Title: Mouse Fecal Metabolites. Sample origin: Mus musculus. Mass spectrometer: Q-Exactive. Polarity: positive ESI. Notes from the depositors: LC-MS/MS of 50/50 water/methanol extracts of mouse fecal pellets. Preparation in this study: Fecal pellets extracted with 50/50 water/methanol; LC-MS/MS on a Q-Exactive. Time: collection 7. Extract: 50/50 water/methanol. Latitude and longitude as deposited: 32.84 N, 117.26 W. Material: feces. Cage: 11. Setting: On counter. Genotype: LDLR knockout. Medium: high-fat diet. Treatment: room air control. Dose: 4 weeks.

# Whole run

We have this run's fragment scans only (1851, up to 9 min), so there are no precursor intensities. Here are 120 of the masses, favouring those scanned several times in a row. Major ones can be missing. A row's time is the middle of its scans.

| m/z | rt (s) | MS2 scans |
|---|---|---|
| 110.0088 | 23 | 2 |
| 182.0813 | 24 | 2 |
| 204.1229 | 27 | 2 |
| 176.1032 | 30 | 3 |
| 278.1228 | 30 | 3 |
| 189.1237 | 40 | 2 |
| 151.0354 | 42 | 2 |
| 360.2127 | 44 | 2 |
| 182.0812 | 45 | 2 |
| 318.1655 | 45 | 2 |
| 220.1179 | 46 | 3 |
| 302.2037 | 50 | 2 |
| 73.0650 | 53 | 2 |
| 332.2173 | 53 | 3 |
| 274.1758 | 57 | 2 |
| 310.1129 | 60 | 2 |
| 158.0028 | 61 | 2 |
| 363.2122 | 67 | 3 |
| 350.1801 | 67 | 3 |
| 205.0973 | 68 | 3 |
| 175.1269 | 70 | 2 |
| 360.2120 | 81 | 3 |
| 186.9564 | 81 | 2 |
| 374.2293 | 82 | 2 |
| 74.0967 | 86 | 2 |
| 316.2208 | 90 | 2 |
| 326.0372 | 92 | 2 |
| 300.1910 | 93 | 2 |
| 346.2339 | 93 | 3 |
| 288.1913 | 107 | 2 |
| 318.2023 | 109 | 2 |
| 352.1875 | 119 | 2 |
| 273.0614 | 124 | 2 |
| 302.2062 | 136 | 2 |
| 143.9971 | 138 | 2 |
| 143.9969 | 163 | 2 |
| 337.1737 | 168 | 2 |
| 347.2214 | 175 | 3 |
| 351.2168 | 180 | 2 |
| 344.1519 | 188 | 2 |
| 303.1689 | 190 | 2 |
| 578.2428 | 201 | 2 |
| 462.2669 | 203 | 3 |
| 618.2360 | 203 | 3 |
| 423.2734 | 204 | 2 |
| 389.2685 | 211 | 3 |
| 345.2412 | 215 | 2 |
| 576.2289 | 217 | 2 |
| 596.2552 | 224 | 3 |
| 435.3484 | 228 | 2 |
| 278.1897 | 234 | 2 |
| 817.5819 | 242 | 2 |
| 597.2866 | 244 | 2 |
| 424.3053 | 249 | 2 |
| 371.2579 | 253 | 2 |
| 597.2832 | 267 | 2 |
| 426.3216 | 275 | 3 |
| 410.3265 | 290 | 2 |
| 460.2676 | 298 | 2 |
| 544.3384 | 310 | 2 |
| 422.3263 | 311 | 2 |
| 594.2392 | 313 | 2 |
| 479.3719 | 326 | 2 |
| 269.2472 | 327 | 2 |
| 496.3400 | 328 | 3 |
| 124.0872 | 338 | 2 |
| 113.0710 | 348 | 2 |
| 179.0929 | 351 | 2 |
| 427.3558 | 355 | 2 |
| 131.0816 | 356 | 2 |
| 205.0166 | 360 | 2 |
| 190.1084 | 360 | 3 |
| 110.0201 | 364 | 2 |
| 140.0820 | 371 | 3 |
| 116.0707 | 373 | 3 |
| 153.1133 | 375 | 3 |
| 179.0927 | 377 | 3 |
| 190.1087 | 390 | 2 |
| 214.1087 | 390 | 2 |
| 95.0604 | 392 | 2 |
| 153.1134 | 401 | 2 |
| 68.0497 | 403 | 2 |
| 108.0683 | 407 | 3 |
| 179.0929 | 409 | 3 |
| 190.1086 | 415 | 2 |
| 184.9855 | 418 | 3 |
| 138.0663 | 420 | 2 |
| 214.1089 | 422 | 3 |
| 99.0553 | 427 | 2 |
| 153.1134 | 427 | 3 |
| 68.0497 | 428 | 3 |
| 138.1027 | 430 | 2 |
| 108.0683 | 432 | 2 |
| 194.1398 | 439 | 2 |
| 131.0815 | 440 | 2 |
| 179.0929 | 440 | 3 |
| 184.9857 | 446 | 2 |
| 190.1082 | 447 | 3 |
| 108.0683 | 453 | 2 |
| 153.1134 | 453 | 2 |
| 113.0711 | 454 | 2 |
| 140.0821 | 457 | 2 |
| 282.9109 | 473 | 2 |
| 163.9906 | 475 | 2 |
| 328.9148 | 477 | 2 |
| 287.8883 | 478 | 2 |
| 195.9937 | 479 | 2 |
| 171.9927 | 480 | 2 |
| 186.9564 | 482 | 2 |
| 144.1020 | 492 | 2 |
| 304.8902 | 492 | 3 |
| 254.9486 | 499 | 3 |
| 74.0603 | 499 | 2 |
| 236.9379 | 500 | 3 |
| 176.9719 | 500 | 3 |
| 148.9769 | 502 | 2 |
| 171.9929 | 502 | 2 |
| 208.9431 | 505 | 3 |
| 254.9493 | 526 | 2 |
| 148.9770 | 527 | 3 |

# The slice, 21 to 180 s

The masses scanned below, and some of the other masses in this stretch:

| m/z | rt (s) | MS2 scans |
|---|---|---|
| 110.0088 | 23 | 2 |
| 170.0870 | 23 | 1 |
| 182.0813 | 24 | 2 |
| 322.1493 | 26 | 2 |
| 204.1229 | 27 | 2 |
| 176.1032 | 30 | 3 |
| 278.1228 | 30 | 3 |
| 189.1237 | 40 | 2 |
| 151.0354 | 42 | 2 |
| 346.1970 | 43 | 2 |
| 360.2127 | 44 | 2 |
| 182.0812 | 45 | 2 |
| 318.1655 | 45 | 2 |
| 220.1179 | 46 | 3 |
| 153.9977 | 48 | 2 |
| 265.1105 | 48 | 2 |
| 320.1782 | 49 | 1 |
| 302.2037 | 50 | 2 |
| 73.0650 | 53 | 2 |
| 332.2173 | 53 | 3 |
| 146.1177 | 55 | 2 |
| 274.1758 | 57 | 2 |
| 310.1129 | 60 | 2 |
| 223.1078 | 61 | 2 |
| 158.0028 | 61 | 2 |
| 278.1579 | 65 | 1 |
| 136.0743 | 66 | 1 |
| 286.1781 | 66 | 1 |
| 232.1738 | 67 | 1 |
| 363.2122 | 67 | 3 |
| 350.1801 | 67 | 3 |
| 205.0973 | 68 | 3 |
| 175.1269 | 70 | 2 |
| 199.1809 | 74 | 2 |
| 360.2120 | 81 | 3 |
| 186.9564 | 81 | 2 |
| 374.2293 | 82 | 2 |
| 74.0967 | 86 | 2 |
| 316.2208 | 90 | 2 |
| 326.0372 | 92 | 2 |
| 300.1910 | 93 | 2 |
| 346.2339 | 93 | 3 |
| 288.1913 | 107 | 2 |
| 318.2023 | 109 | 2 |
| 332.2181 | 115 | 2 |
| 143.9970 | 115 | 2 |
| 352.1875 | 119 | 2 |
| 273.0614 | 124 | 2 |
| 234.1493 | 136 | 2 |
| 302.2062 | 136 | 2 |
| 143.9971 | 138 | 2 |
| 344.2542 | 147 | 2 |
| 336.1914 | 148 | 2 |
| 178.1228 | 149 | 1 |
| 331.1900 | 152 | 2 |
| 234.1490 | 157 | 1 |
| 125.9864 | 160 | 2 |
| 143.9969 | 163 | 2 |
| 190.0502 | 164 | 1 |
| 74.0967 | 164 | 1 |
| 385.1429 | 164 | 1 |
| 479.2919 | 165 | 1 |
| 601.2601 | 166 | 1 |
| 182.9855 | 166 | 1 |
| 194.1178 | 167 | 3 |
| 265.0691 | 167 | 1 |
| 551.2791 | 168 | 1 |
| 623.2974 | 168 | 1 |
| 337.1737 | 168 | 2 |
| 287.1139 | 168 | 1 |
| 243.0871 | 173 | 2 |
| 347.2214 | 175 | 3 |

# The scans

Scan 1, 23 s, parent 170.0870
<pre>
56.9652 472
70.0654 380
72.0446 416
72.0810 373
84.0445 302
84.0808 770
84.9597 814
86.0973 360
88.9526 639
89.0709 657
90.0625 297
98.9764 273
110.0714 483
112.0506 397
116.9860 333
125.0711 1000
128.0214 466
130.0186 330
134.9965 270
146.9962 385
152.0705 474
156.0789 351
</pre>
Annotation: Unassigned.

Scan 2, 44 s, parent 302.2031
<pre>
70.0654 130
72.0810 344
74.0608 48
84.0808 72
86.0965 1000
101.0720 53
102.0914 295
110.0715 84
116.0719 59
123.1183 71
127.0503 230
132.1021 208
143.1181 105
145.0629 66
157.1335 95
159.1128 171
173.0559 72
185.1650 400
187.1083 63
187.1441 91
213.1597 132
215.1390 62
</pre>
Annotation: Low-mass fragments fit 101.0720 C4H9N2O+, 86.0965 C5H12N+, 84.0808 C5H10N+, 72.0810 C4H10N+, 70.0654 C4H8N+. Often a marker: 86.0965 (leucine or isoleucine immonium); isomers are possible.

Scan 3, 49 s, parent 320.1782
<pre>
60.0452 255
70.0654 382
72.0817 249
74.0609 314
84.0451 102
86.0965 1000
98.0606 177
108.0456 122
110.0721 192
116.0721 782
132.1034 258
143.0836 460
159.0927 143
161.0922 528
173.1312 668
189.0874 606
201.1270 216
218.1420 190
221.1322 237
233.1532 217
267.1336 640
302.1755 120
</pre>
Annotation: Low-mass fragments fit 98.0606 C5H8NO+, 86.0965 C5H12N+, 84.0451 C4H6NO+, 74.0609 C3H8NO+, 72.0817 C4H10N+, 70.0654 C4H8N+, 60.0452 C2H6NO+. Often a marker: 86.0965 (leucine or isoleucine immonium), 70.0654 (proline immonium); isomers are possible.

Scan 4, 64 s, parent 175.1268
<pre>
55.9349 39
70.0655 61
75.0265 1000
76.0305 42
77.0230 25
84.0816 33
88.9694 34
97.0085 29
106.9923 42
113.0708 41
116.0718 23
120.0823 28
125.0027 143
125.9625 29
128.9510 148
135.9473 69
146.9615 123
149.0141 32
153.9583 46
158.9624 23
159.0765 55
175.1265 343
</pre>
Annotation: Best ion formula, uncertain: C8H19N2S+.
Peak assignments:
- m/z 175.1265 C8H19N2S+ precursor
- m/z 75.0265 C3H7S+
- m/z 70.0655 C4H8N+

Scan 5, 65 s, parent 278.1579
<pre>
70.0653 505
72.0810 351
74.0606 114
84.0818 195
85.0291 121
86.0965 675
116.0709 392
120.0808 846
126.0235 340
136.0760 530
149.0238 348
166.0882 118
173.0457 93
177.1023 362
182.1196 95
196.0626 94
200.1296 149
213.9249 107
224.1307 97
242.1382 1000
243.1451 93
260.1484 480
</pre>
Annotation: Best ion formula, uncertain: C12H24NO6+. This scan alone may not settle the call.
Peak assignments:
- m/z 260.1484 C12H22NO5+ (loss of H2O)
- m/z 242.1382 C12H20NO4+ (loss of 2 H2O)
- m/z 149.0238 C8H5O3+
- m/z 136.0760 C8H10NO+
- m/z 120.0808 C8H10N+
- m/z 116.0709 C5H10NO2+
- m/z 86.0965 C5H12N+
- m/z 85.0291 C4H5O2+
- m/z 84.0818 C5H10N+
- m/z 74.0606 C3H8NO+
- m/z 72.0810 C4H10N+
- m/z 70.0653 C4H8N+

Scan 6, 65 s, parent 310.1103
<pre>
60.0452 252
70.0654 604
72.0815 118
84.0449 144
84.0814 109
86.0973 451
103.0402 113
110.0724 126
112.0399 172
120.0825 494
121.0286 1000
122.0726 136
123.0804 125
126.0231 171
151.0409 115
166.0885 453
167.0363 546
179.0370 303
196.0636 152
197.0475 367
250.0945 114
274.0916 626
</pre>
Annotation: Tentatively N-acetylneuraminate, CC(=O)NC1C(O)CC(O)(C(=O)O)OC1C(O)C(O)CO or a related isomer (C11H19NO9, [M+H]+).
Candidates for C11H19NO9 [M+H]+, with the chance of each:
- N-acetylneuraminate, CC(=O)NC1C(O)CC(O)(C(=O)O)OC1C(O)C(O)CO: 22%
- Aceneuramic acid, CC(=O)NC(C(O)CC(=O)C(=O)O)C(O)C(O)C(O)CO: 13%
- CC(=O)NC1C(O)CC(O)(C(=O)O)OC(C(O)CO)C1O: 6%
- CC(=O)NC1C(O)CC2(OC1C(O)C(O)CO)OC2(O)O: 5%
- CC(=O)NC1C(C(=O)O)OC(C(O)C(O)CO)C(O)C1O: 4%
- not listed: 50%
Peak assignments:
- m/z 274.0916 C11H16NO7+ (loss of 2 H2O)
- m/z 123.0804 C8H11O+
- m/z 122.0726 C8H10O+•
- m/z 121.0286 C7H5O2+
- m/z 112.0399 C5H6NO2+
- m/z 86.0973 C5H12N+
- m/z 84.0814 C5H10N+
- m/z 84.0449 C4H6NO+
- m/z 72.0815 C4H10N+
- m/z 70.0654 C4H8N+
- m/z 60.0452 C2H6NO+

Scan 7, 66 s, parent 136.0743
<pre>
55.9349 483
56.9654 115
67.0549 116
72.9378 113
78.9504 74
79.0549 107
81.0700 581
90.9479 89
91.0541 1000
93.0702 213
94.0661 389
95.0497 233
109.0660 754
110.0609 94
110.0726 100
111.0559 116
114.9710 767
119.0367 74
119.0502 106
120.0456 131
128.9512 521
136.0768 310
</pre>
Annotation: Losses from the precursor: CH3NO to 91.0541. Low-mass fragments fit 95.0497 C6H7O+, 94.0661 C6H8N+, 93.0702 C7H9+, 91.0541 C7H7+, 81.0700 C6H9+, 67.0549 C5H7+. Often a marker: 91.0541 (benzyl or tropylium); isomers are possible.

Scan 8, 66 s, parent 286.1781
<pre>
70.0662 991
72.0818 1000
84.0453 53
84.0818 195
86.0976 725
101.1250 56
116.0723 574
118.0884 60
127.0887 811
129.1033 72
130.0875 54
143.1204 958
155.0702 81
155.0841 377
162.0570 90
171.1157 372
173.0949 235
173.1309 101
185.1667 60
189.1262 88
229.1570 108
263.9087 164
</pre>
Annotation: Low-mass fragments fit 84.0818 C5H10N+, 84.0453 C4H6NO+, 72.0818 C4H10N+. Often a marker: 84.0818 (lysine or pipecolate immonium); isomers are possible.

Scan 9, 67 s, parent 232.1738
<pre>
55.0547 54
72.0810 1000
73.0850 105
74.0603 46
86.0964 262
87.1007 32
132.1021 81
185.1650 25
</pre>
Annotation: Tentatively H-Ile-Val-OH, CCC(C)C(N)C(=O)NC(C(=O)O)C(C)C or a related isomer (C11H22N2O3, [M+H]+). Class: Carboxylic acids and derivatives. What was isolated is the M+1 isotope of that ion.

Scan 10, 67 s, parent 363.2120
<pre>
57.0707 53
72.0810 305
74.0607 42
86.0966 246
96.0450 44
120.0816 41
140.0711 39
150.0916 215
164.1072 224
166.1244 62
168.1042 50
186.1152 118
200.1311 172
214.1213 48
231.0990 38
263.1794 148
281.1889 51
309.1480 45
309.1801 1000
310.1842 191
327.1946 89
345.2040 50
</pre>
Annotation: Likely formula C16H30N2O7 ([M+H]+, ion C16H31N2O7+).
Peak assignments:
- m/z 345.2040 C16H29N2O6+ (loss of H2O)
- m/z 309.1801 C16H25N2O4+ (loss of 3 H2O)
- m/z 200.1311 C13H16N2+•
- m/z 186.1152 C12H14N2+•
- m/z 164.1072 C10H14NO+
- m/z 150.0916 C9H12NO+
- m/z 120.0816 C8H10N+
- m/z 96.0450 C5H6NO+
- m/z 86.0966 C5H12N+
- m/z 74.0607 C3H8NO+
- m/z 72.0810 C4H10N+
- m/z 57.0707 C4H9+

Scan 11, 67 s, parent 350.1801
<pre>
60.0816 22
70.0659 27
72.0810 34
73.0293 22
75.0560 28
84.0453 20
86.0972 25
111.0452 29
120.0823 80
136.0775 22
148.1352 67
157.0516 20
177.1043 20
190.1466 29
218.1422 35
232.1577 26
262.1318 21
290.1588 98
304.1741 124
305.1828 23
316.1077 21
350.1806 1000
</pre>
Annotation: Best ion formula, uncertain: C15H28NO8+. This scan alone may not settle the call.

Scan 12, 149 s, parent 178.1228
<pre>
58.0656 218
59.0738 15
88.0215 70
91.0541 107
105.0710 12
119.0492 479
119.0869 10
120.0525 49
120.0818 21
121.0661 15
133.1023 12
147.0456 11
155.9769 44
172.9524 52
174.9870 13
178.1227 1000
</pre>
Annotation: Composition C11H16NO+; not identified further.
Candidates for C11H16NO [M]+, with the chance of each:
- (3-formylphenyl)methyl-trimethylazanium, C[N+](C)(C)Cc1cccc(C=O)c1: 28%
- (2-formylphenyl)methyl-trimethylazanium, C[N+](C)(C)Cc1ccccc1C=O: 27%
- trimethyl(phenacyl)azanium, C[N+](C)(C)CC(=O)c1ccccc1: 16%
- (4-formylphenyl)methyl-trimethylazanium, C[N+](C)(C)Cc1ccc(C=O)cc1: 4%
- not listed: 25%
Peak assignments:
- m/z 178.1227 C11H16NO+ precursor
- m/z 120.0818 C8H10N+ (loss of C3H6O)
- m/z 119.0492 C8H7O+ (loss of C3H9N)
- m/z 91.0541 C7H7+ (loss of C4H9NO)
- m/z 58.0656 C3H8N+

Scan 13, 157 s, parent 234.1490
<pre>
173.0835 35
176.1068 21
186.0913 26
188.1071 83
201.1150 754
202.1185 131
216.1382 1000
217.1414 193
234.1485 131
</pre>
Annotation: Composition C14H20NO2+; not identified further. Class: Indoles and derivatives.
Peak assignments:
- m/z 234.1485 C14H20NO2+ precursor
- m/z 216.1382 C14H18NO+ (loss of H2O)
- m/z 201.1150 C13H15NO+•
- m/z 188.1071 C12H14NO+ (loss of C2H6O)

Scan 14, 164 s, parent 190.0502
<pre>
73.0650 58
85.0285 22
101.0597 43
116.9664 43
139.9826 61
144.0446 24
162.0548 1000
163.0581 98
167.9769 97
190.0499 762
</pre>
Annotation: Tentatively Kynurenic acid, O=C(O)c1cc(=O)c2ccccc2[nH]1 (C10H7NO3, [M+H]+).
Candidates for C10H7NO3 [M+H]+, with the chance of each:
- Kynurenic acid, O=C(O)c1cc(=O)c2ccccc2[nH]1: 54%
- 8-hydroxy-2-quinolinecarboxylic acid, O=C(O)c1ccc2cccc(O)c2n1: 5%
- not listed: 41%
Peak assignments:
- m/z 190.0499 C10H8NO3+ precursor
- m/z 162.0548 C9H8NO2+ (loss of CO)

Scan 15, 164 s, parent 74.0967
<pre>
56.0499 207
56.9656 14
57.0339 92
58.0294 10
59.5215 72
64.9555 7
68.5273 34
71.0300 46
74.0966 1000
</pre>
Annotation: Best ion formula, uncertain: C4H12N+. This scan alone may not settle the call.

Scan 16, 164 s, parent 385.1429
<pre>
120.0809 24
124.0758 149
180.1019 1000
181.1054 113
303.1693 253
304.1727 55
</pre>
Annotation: Ranked ion formulas (unconfirmed): C17H25N2O6S+, score 0.28.

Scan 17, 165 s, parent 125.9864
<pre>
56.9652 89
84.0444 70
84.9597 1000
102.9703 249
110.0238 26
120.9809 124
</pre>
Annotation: Reads as calcium adduct ion (CaC3H4NO2+).

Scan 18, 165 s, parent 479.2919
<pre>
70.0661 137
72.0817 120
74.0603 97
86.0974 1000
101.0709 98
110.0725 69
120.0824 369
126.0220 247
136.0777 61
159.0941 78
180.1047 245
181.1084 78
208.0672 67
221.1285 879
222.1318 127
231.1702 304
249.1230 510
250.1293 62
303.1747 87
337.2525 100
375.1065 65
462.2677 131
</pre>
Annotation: Losses from the precursor: NH3 to 462.2677. Low-mass fragments fit 101.0709 C4H9N2O+, 86.0974 C5H12N+, 74.0603 C3H8NO+, 72.0817 C4H10N+, 70.0661 C4H8N+. Often a marker: 86.0974 (leucine or isoleucine immonium); isomers are possible.

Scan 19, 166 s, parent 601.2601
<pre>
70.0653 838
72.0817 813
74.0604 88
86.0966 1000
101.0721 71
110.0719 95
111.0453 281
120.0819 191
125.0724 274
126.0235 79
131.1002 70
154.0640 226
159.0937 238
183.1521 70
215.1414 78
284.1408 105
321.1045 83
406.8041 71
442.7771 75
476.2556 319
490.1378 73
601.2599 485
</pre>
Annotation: Best ion formula, uncertain: C32H37N6O4S+.
Candidates for C32H36N6O4S [M+H]+, with the chance of each:
- CNC(=O)c1ccccc1Sc1ccc2c(C#Cc3ccc(NC(=O)NCCOCCOCCN(C)C)cc3)[nH]nc2c1: 23%
- not listed: 77%
Peak assignments:
- m/z 601.2599 C32H37N6O4S+ precursor
- m/z 476.2556 C28H34N3O4+
- m/z 154.0640 C3H12N3O2S+
- m/z 120.0819 C8H10N+
- m/z 110.0719 C5H8N3+
- m/z 86.0966 C5H12N+
- m/z 74.0604 C3H8NO+
- m/z 72.0817 C4H10N+
- m/z 70.0653 C4H8N+

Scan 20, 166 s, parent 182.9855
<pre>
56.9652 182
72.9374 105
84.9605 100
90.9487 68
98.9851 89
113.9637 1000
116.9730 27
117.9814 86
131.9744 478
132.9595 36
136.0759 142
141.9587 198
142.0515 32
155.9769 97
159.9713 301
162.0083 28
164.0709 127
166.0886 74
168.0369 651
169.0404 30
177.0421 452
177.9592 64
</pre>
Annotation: Reads as iron adduct ion (FeC5H7N2O2+). This scan alone may not settle the call.

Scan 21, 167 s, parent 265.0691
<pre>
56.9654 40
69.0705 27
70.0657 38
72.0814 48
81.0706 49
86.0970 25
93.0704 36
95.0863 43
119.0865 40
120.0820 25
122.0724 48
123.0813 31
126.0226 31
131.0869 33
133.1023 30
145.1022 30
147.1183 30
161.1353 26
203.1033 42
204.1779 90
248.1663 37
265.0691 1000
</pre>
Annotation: Composition C12H10N4NaO2+; not identified further. Another ion of the same compound would help confirm this.

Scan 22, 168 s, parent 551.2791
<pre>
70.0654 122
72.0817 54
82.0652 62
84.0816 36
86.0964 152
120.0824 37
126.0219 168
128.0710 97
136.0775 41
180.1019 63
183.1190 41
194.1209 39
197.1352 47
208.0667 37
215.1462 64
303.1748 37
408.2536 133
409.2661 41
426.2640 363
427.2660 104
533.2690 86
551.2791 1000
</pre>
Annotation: Losses from the precursor: H2O to 533.2690. Low-mass fragments fit 128.0710 C6H10NO2+, 86.0964 C5H12N+, 84.0816 C5H10N+, 82.0652 C5H8N+, 72.0817 C4H10N+, 70.0654 C4H8N+. Often a marker: 86.0964 (leucine or isoleucine immonium), 70.0654 (proline immonium); isomers are possible.

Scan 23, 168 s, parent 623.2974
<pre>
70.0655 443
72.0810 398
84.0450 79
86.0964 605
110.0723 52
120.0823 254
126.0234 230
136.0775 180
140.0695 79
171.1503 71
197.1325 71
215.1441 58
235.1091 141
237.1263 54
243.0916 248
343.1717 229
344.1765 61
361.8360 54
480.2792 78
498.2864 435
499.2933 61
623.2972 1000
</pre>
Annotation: Low-mass fragments fit 171.1503 C9H19N2O+, 86.0964 C5H12N+, 84.0450 C4H6NO+, 72.0810 C4H10N+, 70.0655 C4H8N+. Often a marker: 86.0964 (leucine or isoleucine immonium), 70.0655 (proline immonium); isomers are possible.

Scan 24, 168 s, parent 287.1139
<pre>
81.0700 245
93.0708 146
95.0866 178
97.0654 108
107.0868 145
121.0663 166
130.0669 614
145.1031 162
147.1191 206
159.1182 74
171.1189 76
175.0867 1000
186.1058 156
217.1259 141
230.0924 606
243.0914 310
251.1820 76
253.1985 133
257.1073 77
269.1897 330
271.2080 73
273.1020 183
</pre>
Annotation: Composition C14H15N4O3+; not identified further. This scan alone may not settle the call.

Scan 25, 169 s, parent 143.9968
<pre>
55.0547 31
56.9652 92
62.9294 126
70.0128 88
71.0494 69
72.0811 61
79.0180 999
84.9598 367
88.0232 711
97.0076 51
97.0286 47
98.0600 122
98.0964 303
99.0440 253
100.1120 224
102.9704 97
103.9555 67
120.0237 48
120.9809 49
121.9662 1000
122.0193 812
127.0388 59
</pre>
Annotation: Reads as inorganic or metal-containing ion. This scan alone may not settle the call.

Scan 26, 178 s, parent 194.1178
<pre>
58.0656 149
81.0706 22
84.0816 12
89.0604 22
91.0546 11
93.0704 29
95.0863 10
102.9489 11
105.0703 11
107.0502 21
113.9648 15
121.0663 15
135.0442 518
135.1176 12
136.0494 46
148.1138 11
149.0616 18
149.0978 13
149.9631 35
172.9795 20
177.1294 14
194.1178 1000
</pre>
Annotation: Composition C11H16NO2+; not identified further.
Peak assignments:
- m/z 194.1178 C11H16NO2+ precursor
- m/z 135.0442 C8H7O2+ (loss of C3H9N)
- m/z 107.0502 C7H7O+ (loss of C4H9NO)
- m/z 93.0704 C7H9+
- m/z 81.0706 C6H9+
- m/z 58.0656 C3H8N+

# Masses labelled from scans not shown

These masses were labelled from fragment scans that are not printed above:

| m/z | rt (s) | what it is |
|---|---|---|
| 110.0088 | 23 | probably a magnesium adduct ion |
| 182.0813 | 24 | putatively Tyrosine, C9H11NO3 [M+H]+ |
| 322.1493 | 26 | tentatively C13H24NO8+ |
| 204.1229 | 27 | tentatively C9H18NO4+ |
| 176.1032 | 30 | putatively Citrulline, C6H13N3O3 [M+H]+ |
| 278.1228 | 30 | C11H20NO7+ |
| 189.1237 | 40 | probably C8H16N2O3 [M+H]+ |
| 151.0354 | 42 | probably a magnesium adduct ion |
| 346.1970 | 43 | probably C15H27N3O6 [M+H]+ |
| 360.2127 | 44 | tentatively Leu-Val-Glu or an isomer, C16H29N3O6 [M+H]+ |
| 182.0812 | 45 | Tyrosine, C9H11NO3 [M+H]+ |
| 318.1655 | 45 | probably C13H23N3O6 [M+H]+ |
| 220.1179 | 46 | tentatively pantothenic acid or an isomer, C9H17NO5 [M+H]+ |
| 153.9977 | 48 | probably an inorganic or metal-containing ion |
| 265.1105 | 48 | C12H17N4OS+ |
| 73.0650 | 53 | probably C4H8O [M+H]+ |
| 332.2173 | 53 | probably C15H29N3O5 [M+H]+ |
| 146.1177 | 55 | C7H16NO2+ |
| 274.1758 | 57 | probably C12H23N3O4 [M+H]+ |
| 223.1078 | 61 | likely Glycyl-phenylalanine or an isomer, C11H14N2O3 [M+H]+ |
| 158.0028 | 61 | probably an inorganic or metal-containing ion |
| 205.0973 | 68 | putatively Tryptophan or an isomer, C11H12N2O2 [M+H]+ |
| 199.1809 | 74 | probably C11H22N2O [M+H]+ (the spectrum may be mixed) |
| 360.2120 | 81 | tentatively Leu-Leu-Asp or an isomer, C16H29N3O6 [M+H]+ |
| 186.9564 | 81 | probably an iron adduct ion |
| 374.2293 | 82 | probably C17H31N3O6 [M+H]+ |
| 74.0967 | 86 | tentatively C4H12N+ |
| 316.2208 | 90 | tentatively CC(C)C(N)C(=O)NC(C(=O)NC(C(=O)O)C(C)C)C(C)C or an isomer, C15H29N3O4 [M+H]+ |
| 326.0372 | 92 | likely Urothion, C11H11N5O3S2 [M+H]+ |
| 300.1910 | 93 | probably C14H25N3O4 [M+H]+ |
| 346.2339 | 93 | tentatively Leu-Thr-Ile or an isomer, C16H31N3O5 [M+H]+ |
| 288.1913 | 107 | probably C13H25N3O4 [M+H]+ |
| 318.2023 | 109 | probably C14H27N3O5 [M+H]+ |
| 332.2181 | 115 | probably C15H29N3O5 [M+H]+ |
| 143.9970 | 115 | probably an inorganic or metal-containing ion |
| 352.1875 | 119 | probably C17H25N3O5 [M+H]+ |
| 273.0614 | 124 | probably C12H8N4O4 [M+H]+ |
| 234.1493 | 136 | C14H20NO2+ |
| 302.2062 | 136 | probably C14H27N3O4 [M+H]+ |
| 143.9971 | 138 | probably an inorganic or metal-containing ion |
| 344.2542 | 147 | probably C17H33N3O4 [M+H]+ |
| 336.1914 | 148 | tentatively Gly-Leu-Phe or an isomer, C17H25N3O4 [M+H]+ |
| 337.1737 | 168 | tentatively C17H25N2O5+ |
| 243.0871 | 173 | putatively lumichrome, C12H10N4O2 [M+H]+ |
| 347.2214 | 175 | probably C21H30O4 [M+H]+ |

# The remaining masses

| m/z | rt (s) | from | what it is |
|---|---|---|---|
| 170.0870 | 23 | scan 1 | unknown |
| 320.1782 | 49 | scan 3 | unknown |
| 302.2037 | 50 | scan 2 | unknown |
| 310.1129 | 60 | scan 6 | tentatively N-acetylneuraminate or an isomer, C11H19NO9 [M+H]+ |
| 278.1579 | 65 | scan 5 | tentatively C12H24NO6+ |
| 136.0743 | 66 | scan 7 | unknown |
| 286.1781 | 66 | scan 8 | unknown |
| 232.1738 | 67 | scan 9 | perhaps an isotope peak of C11H23N2O3+ |
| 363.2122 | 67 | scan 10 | probably C16H30N2O7 [M+H]+ |
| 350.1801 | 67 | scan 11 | tentatively C15H28NO8+ |
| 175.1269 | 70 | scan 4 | tentatively C8H19N2S+ |
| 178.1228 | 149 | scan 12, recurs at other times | C11H16NO+ (perhaps background, or a peak's tail) |
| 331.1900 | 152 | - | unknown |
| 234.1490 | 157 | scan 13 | C14H20NO2+ |
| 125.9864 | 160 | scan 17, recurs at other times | probably a calcium adduct ion (perhaps background, or a peak's tail) |
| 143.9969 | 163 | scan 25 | probably an inorganic or metal-containing ion |
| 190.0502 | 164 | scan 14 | tentatively Kynurenic acid, C10H7NO3 [M+H]+ |
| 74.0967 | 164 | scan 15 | tentatively C4H12N+ |
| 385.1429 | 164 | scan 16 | unknown |
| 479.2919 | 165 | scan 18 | unknown |
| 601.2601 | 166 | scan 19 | tentatively C32H37N6O4S+ |
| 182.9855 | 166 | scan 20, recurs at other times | probably an iron adduct ion (perhaps background, or a peak's tail) |
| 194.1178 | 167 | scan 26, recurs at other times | C11H16NO2+ (perhaps background, or a peak's tail) |
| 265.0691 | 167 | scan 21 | probably C12H10N4NaO2+ |
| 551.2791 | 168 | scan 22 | unknown |
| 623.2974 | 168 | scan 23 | unknown |
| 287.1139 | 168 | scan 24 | probably C14H15N4O3+ |